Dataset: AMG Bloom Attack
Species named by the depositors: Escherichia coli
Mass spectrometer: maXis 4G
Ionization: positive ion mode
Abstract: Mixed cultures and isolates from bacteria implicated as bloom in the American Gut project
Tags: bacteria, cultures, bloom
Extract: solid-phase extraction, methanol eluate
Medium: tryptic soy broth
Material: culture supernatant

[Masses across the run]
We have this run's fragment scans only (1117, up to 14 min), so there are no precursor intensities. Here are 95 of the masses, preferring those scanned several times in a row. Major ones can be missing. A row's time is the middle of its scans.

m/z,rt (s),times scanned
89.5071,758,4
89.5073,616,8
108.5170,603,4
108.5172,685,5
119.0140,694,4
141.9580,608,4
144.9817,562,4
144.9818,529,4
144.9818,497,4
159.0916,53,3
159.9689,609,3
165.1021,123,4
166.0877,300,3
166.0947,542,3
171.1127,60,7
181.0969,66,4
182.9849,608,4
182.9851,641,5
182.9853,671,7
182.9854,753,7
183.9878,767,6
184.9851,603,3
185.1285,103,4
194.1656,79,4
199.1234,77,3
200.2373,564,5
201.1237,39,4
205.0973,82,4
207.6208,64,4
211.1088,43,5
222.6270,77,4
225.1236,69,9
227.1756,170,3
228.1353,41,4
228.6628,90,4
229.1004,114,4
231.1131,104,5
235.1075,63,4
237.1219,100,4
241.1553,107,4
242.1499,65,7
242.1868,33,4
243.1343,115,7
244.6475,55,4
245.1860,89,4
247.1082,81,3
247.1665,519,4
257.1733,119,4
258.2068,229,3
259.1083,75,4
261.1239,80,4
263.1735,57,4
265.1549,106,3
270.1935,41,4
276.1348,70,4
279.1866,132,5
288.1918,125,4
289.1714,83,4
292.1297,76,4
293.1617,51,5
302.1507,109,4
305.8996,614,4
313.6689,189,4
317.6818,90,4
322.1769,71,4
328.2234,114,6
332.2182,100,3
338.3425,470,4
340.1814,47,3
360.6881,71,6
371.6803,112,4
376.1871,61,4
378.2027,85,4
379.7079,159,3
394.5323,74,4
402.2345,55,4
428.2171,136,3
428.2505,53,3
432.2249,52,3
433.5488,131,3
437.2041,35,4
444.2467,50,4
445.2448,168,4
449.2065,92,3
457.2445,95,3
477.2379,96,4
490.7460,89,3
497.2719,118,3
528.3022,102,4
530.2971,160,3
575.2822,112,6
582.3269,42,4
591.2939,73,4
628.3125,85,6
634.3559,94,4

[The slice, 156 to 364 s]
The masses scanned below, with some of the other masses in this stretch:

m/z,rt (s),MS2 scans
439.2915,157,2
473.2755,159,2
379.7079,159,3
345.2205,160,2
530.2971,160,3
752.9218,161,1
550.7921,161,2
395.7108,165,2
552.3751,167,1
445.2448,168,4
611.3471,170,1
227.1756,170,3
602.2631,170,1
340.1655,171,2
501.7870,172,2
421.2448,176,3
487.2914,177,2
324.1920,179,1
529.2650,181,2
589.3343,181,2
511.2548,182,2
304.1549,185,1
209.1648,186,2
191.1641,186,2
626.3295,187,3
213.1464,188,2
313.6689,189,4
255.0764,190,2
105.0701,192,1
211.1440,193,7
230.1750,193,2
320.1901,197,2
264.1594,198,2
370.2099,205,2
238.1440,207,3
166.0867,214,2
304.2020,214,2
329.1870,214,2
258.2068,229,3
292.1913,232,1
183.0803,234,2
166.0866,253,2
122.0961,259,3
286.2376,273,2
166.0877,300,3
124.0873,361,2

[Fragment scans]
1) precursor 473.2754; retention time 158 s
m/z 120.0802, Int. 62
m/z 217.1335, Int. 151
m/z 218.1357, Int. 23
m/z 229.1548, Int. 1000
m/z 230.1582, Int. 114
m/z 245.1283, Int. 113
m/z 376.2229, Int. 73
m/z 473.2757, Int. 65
Assigned product ions: 229.1548 C11H21N2O3+, 217.1335 C13H17N2O+. Ion C25H37N4O5+, likely [M+H]+ of C25H36N4O5; structure open.
Ranked candidates for C25H36N4O5 [M+H]+:
CCC(C)C(NC(=O)C1CCCN1C(=O)C(Cc1ccccc1)NC(=O)C1CCCN1)C(=O)O (in silico): 0.19
CC(C)CC(NC(=O)C1CCCN1C(=O)C(Cc1ccccc1)NC(=O)C1CCCN1)C(=O)O (in silico): 0.03
not listed: 0.78

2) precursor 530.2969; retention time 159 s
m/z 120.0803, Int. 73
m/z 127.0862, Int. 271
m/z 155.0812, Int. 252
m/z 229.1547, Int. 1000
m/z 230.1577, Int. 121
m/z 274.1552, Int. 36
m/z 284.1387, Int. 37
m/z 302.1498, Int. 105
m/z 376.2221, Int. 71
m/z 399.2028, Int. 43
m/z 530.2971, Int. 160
Fragments: 229.1547 C11H21N2O3+, 127.0862 C6H11N2O+. Ion C27H40N5O6+, likely [M+H]+ of C27H39N5O6; structure open.
Ranked candidates for C27H39N5O6 [M+H]+:
CCC(C)C(NC(=O)C1CCCN1C(=O)C(Cc1ccccc1)NC(=O)C1CCCN1C(=O)CN)C(=O)O: 0.49
CC(C)CC(NC(=O)C1CCCN1C(=O)C(Cc1ccccc1)NC(=O)C1CCCN1C(=O)CN)C(=O)O: 0.21
not listed: 0.30

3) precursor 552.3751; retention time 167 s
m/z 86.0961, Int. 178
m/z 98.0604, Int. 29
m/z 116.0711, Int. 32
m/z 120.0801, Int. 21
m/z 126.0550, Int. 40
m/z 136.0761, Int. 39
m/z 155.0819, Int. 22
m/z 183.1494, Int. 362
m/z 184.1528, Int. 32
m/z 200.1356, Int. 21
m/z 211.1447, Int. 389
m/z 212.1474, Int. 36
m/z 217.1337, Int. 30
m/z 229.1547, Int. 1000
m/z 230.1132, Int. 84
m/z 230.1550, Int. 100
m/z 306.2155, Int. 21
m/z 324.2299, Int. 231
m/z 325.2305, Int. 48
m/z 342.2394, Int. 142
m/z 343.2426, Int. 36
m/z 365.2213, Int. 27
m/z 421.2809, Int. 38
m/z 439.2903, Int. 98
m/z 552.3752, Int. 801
Peaks explained: 229.1547 C11H21N2O3+, 211.1447 C11H19N2O2+, 183.1494 C10H19N2O+. Ion C28H50N5O6+, likely [M+H]+ of C28H49N5O6; structure open.
Ranked candidates for C28H49N5O6 [M+H]+:
CC(C)CC(N)C(=O)N1CCCC1C(=O)NC(CC(C)C)C(=O)N1CCCC1C(=O)NC(CC(C)C)C(=O)O: 0.33
CCC(C)C(N)C(=O)N1CCCC1C(=O)NC(C(=O)N1CCCC1C(=O)NC(C(=O)O)C(C)CC)C(C)CC (in silico): 0.10
not listed: 0.57

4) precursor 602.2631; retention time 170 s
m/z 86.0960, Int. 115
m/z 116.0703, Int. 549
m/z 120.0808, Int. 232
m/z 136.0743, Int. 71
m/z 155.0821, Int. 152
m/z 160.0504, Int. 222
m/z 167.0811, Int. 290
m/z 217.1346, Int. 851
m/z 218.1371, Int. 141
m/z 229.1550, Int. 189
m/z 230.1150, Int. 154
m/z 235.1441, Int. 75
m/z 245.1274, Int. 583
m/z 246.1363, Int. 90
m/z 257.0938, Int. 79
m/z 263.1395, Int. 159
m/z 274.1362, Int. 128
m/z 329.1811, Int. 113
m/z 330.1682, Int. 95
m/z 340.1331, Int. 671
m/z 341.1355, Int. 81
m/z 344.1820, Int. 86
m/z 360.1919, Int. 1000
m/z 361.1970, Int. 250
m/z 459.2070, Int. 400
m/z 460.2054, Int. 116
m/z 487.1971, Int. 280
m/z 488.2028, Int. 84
Assigned ions: 245.1274 C14H17N2O2+, 167.0811 C8H11N2O2+, 116.0703 C5H10NO2+. Ion C29H40N5O7S+, likely [M+H]+ of C29H39N5O7S; structure open.
Ranked candidates for C29H39N5O7S [M+H]+:
CSCCC(NC(=O)C1CCC(=O)N1)C(=O)N1CCCC1C(=O)NC(Cc1ccccc1)C(=O)N1CCCC1C(=O)O (in silico): 0.22
not listed: 0.78

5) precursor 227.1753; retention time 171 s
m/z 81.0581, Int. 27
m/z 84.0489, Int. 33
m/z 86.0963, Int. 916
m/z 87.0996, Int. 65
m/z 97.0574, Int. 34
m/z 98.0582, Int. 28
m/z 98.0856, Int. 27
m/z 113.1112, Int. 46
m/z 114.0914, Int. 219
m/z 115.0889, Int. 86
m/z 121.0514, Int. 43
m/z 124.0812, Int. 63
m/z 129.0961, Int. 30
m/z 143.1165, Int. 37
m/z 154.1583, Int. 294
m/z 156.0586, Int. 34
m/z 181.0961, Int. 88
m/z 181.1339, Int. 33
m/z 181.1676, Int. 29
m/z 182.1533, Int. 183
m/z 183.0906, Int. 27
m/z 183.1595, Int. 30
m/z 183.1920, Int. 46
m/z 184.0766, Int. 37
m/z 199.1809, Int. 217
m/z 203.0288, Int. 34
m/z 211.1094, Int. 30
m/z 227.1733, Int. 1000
Assigned ions: 154.1583 C10H20N+, 114.0914 C6H12NO+, 86.0963 C5H12N+. Ion C12H23N2O2+, likely [M+H]+ of C12H22N2O2; structure open.
Ranked candidates for C12H22N2O2 [M+H]+:
Cyclo(L-leucyl-leucyl), CC(C)CC1NC(=O)C(CC(C)C)NC1=O: 0.51
Cyclo-(Leu-Ile), CCC(C)C1N=C(O)C(CC(C)C)N=C1O: 0.04
not listed: 0.45

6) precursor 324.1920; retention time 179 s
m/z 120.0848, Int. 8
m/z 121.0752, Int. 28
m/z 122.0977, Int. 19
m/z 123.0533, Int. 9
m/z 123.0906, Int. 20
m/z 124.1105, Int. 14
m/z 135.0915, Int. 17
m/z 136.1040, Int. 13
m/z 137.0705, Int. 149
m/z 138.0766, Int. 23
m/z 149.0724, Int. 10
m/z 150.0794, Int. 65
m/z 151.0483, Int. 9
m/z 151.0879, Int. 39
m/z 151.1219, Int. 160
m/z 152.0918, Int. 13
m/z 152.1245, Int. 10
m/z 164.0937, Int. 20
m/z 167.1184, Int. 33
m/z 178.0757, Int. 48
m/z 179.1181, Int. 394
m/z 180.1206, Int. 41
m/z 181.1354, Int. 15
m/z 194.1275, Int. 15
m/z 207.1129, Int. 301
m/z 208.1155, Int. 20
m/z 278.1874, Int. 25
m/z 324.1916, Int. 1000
Fragment formulas: 207.1129 C11H15N2O2+, 179.1181 C10H15N2O+. Ion C16H26N3O4+, likely [M+H]+ of C16H25N3O4; structure open.

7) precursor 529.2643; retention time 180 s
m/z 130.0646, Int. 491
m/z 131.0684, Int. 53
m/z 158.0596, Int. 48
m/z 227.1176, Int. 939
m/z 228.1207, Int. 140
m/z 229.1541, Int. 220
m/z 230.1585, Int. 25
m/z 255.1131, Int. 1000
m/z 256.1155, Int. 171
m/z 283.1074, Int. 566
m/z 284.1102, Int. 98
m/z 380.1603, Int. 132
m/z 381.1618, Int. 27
Composition C27H37N4O7+; not identified further. This ion alone may not settle the call.

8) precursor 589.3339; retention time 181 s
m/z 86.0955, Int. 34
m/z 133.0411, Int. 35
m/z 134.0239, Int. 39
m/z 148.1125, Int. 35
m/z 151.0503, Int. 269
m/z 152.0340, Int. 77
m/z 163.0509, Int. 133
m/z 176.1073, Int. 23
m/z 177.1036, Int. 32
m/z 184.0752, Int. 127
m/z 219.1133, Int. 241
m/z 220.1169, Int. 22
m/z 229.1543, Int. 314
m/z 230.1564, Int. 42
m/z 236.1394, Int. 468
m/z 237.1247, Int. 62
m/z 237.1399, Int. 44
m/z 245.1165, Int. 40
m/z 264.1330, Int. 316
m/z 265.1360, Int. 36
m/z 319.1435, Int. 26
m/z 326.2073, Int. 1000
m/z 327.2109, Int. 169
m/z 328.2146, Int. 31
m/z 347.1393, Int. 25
Peaks explained: 264.1330 C13H18N3O3+, 236.1394 C12H18N3O2+, 229.1543 C11H21N2O3+. Ion C29H45N6O7+, likely [M+H]+ of C29H44N6O7; structure open.

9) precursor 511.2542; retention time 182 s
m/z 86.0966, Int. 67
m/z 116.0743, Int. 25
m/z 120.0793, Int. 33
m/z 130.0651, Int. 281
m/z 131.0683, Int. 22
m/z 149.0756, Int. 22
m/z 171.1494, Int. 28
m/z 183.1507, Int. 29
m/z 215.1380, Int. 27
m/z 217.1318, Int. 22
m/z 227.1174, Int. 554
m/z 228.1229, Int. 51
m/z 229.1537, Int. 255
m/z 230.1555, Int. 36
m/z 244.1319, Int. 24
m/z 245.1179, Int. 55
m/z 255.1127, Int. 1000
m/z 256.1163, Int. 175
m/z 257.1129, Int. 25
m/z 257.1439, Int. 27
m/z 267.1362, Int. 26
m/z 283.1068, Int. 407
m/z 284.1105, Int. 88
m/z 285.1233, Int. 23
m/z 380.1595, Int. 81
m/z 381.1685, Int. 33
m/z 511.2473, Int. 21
Fragments: 380.1595 C21H22N3O4+, 283.1068 C16H15N2O3+, 255.1127 C15H15N2O2+, 229.1537 C11H21N2O3+, 227.1174 C14H15N2O+, 130.0651 C9H8N+. Ion C27H35N4O6+, likely [M+H]+ of C27H34N4O6; structure open.

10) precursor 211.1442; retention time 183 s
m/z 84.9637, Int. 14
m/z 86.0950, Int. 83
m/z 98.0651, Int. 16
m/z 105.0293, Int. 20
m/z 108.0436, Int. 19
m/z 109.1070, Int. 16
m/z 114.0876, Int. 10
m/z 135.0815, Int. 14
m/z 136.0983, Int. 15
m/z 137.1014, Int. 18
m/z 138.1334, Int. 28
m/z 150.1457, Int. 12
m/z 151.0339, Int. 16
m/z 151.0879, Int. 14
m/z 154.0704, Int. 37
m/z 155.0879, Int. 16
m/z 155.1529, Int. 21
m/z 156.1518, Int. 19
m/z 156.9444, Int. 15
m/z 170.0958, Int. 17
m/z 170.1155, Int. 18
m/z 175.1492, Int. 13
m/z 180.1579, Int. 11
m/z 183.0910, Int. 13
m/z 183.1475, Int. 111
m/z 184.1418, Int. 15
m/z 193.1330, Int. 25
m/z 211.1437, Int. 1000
Assigned product ions: 193.1330 C11H17N2O+, 183.1475 C10H19N2O+, 170.1155 C9H16NO2+, 155.1529 C9H19N2+, 108.0436 C6H6NO+, 86.0950 C5H12N+. Composition C11H19N2O2+; not identified further.
Ranked candidates for C11H18N2O2 [M+H]+:
Cyclo(proline-leucine), CC(C)CC1NC(=O)C2CCCN2C1=O: 0.10
CCCCC1NC(=O)C2CCCN2C1=O: 0.04
not listed: 0.86

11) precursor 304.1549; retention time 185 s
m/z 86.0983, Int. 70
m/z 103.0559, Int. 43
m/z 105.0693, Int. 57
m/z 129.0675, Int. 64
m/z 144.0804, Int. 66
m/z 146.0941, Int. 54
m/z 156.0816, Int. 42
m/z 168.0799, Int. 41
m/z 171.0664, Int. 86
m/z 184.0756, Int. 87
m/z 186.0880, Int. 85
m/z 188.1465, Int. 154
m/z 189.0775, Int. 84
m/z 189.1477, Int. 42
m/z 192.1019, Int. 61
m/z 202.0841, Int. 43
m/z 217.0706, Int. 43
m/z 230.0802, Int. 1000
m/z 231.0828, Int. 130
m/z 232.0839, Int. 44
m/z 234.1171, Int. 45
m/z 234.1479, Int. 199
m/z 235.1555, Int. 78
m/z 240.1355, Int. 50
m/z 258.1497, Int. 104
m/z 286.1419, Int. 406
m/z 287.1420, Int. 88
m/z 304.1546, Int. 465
Ion C17H22NO4+, likely [M+H]+ of C17H21NO4; structure open.

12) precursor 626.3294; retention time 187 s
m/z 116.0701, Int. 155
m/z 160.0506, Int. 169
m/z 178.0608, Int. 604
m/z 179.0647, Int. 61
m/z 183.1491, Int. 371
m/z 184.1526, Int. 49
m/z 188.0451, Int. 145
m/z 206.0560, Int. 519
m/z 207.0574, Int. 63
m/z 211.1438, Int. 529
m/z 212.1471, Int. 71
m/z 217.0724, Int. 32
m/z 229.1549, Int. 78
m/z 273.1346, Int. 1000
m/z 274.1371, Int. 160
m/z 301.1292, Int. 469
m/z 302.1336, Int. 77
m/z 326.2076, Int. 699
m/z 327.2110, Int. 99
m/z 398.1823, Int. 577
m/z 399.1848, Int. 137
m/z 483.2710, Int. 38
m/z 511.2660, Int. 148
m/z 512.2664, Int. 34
Assigned product ions: 398.1823 C20H24N5O4+, 211.1438 C11H19N2O2+, 206.0560 C9H8N3O3+, 183.1491 C10H19N2O+, 178.0608 C8H8N3O2+, 160.0506 C8H6N3O+. Ion C31H44N7O7+, likely [M+H]+ of C31H43N7O7; structure open.

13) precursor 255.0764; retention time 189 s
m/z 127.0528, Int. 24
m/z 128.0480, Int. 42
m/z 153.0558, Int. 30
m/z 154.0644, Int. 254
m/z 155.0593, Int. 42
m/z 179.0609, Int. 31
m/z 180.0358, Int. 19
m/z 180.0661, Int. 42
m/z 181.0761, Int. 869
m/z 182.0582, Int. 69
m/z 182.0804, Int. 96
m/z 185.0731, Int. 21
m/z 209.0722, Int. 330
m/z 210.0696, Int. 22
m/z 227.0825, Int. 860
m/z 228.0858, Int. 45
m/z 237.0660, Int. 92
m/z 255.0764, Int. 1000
Assigned product ions: 227.0825 C13H11N2O2+, 209.0722 C13H9N2O+, 181.0761 C12H9N2+. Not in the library, but it fragments like 11-Hydroxycanthin-6-one (O=c1cccc2c1c1cc[nH]c3ccc(=O)n2c31) offset by +18.0106 = +H2O. 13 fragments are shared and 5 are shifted. Ion formula C14H11N2O3+. The formula is firmer than the structure.

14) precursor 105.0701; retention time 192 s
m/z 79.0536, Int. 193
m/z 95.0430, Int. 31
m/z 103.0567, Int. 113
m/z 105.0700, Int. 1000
Composition C8H9+; not identified further.

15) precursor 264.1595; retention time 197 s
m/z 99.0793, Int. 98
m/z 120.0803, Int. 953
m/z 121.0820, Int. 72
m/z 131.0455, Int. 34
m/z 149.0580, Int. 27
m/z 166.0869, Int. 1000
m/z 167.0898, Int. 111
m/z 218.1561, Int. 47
Marker ions: 120.0803 phenylalanine immonium. Neutral formula C15H21NO3 ([M+H]+); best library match Phe-C6:0, SMILES CCCCCC(=O)NC(Cc1ccccc1)C(=O)O.

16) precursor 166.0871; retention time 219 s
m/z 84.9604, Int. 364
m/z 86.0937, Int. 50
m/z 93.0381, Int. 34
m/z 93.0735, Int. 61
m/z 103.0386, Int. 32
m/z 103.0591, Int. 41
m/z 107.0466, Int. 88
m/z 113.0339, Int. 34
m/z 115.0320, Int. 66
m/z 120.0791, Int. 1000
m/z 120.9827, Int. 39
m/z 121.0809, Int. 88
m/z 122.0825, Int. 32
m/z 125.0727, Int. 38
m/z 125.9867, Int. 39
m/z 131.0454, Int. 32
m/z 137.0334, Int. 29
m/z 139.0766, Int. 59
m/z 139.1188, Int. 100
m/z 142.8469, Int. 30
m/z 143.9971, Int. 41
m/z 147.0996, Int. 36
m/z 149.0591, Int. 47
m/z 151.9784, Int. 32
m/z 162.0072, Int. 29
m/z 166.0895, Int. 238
Assigned product ions: 149.0591 C9H9O2+, 139.0766 C8H11O2+, 120.0791 C8H10N+. Composition C9H12NO2+; not identified further.
Ranked candidates:
Cinnamic acid, O=C(O)C=Cc1ccccc1 as [M+NH4]+: 0.25
Phenylalanine, NC(Cc1ccccc1)C(=O)O as [M+H]+: 0.06
not listed: 0.69

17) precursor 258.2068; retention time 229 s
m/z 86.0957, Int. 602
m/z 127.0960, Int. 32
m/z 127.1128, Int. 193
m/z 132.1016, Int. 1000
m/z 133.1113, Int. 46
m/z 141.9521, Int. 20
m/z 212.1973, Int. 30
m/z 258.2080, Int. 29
Fragments: 132.1016 C6H14NO2+, 127.1128 C8H15O+, 86.0957 C5H12N+. Ion C14H28NO3+, likely [M+H]+ of C14H27NO3; structure open.
Ranked candidates for C14H27NO3 [M+H]+:
Leu-C8:0, CCCCCCCC(=O)NC(CC(C)C)C(=O)O: 0.14
3-methyl-2-(octanoylamino)pentanoic acid, CCCCCCCC(=O)NC(C(=O)O)C(C)CC (in silico): 0.06
not listed: 0.80

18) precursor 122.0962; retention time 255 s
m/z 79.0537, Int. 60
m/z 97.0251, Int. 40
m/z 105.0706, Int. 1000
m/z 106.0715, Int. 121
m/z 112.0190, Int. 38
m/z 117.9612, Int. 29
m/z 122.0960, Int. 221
Fragments: 105.0706 C8H9+, 79.0537 C6H7+. Composition C8H12N+; not identified further.

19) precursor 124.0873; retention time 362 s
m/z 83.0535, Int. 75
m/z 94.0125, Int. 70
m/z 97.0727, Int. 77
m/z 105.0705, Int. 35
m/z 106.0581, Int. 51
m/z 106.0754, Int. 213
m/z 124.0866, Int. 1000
Composition C6H10N3+; not identified further. This scan alone may not settle the call.

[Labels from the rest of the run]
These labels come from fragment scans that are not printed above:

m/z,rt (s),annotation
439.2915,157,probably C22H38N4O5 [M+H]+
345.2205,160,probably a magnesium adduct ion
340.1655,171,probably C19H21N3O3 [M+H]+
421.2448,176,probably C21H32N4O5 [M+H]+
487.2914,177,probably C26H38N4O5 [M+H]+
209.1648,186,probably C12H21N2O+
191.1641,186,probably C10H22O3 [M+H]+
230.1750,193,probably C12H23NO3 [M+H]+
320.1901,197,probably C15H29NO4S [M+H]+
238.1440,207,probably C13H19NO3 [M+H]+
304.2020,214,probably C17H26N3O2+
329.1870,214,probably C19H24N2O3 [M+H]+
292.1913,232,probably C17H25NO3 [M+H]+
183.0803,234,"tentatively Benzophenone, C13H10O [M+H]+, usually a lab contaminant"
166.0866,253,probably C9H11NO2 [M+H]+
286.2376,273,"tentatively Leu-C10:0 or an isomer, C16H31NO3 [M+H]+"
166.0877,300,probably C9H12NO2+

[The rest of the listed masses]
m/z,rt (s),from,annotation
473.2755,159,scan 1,probably C25H36N4O5 [M+H]+
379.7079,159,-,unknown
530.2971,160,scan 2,probably C27H39N5O6 [M+H]+
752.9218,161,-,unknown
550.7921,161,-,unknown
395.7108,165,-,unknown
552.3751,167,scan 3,probably C28H49N5O6 [M+H]+
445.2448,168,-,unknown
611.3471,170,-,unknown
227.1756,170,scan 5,probably C12H22N2O2 [M+H]+
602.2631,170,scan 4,probably C29H39N5O7S [M+H]+
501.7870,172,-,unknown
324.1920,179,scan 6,probably C16H25N3O4 [M+H]+
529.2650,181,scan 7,probably C27H37N4O7+
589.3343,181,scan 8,probably C29H44N6O7 [M+H]+
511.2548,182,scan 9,probably C27H34N4O6 [M+H]+
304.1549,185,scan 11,probably C17H21NO4 [M+H]+
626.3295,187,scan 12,probably C31H43N7O7 [M+H]+
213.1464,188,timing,probably [M+Na]+ of the molecule that gives 191.1641 (C10H22O3)
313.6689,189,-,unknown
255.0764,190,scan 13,C14H11N2O3+
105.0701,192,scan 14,C8H9+
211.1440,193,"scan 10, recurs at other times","C11H19N2O2+ (perhaps background, or a peak's tail)"
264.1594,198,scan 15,"putatively Phe-C6:0, C15H21NO3 [M+H]+"
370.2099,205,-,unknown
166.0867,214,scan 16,C9H12NO2+
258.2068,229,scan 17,probably C14H27NO3 [M+H]+
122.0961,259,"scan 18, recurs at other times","C8H12N+ (perhaps background, or a peak's tail)"
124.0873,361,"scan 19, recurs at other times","probably C6H10N3+ (perhaps background, or a peak's tail)"

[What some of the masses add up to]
- At 186 s, 2 masses probably come from one molecule, C10H22O3: 191.1641 [M+H]+ and 213.1464 [M+Na]+.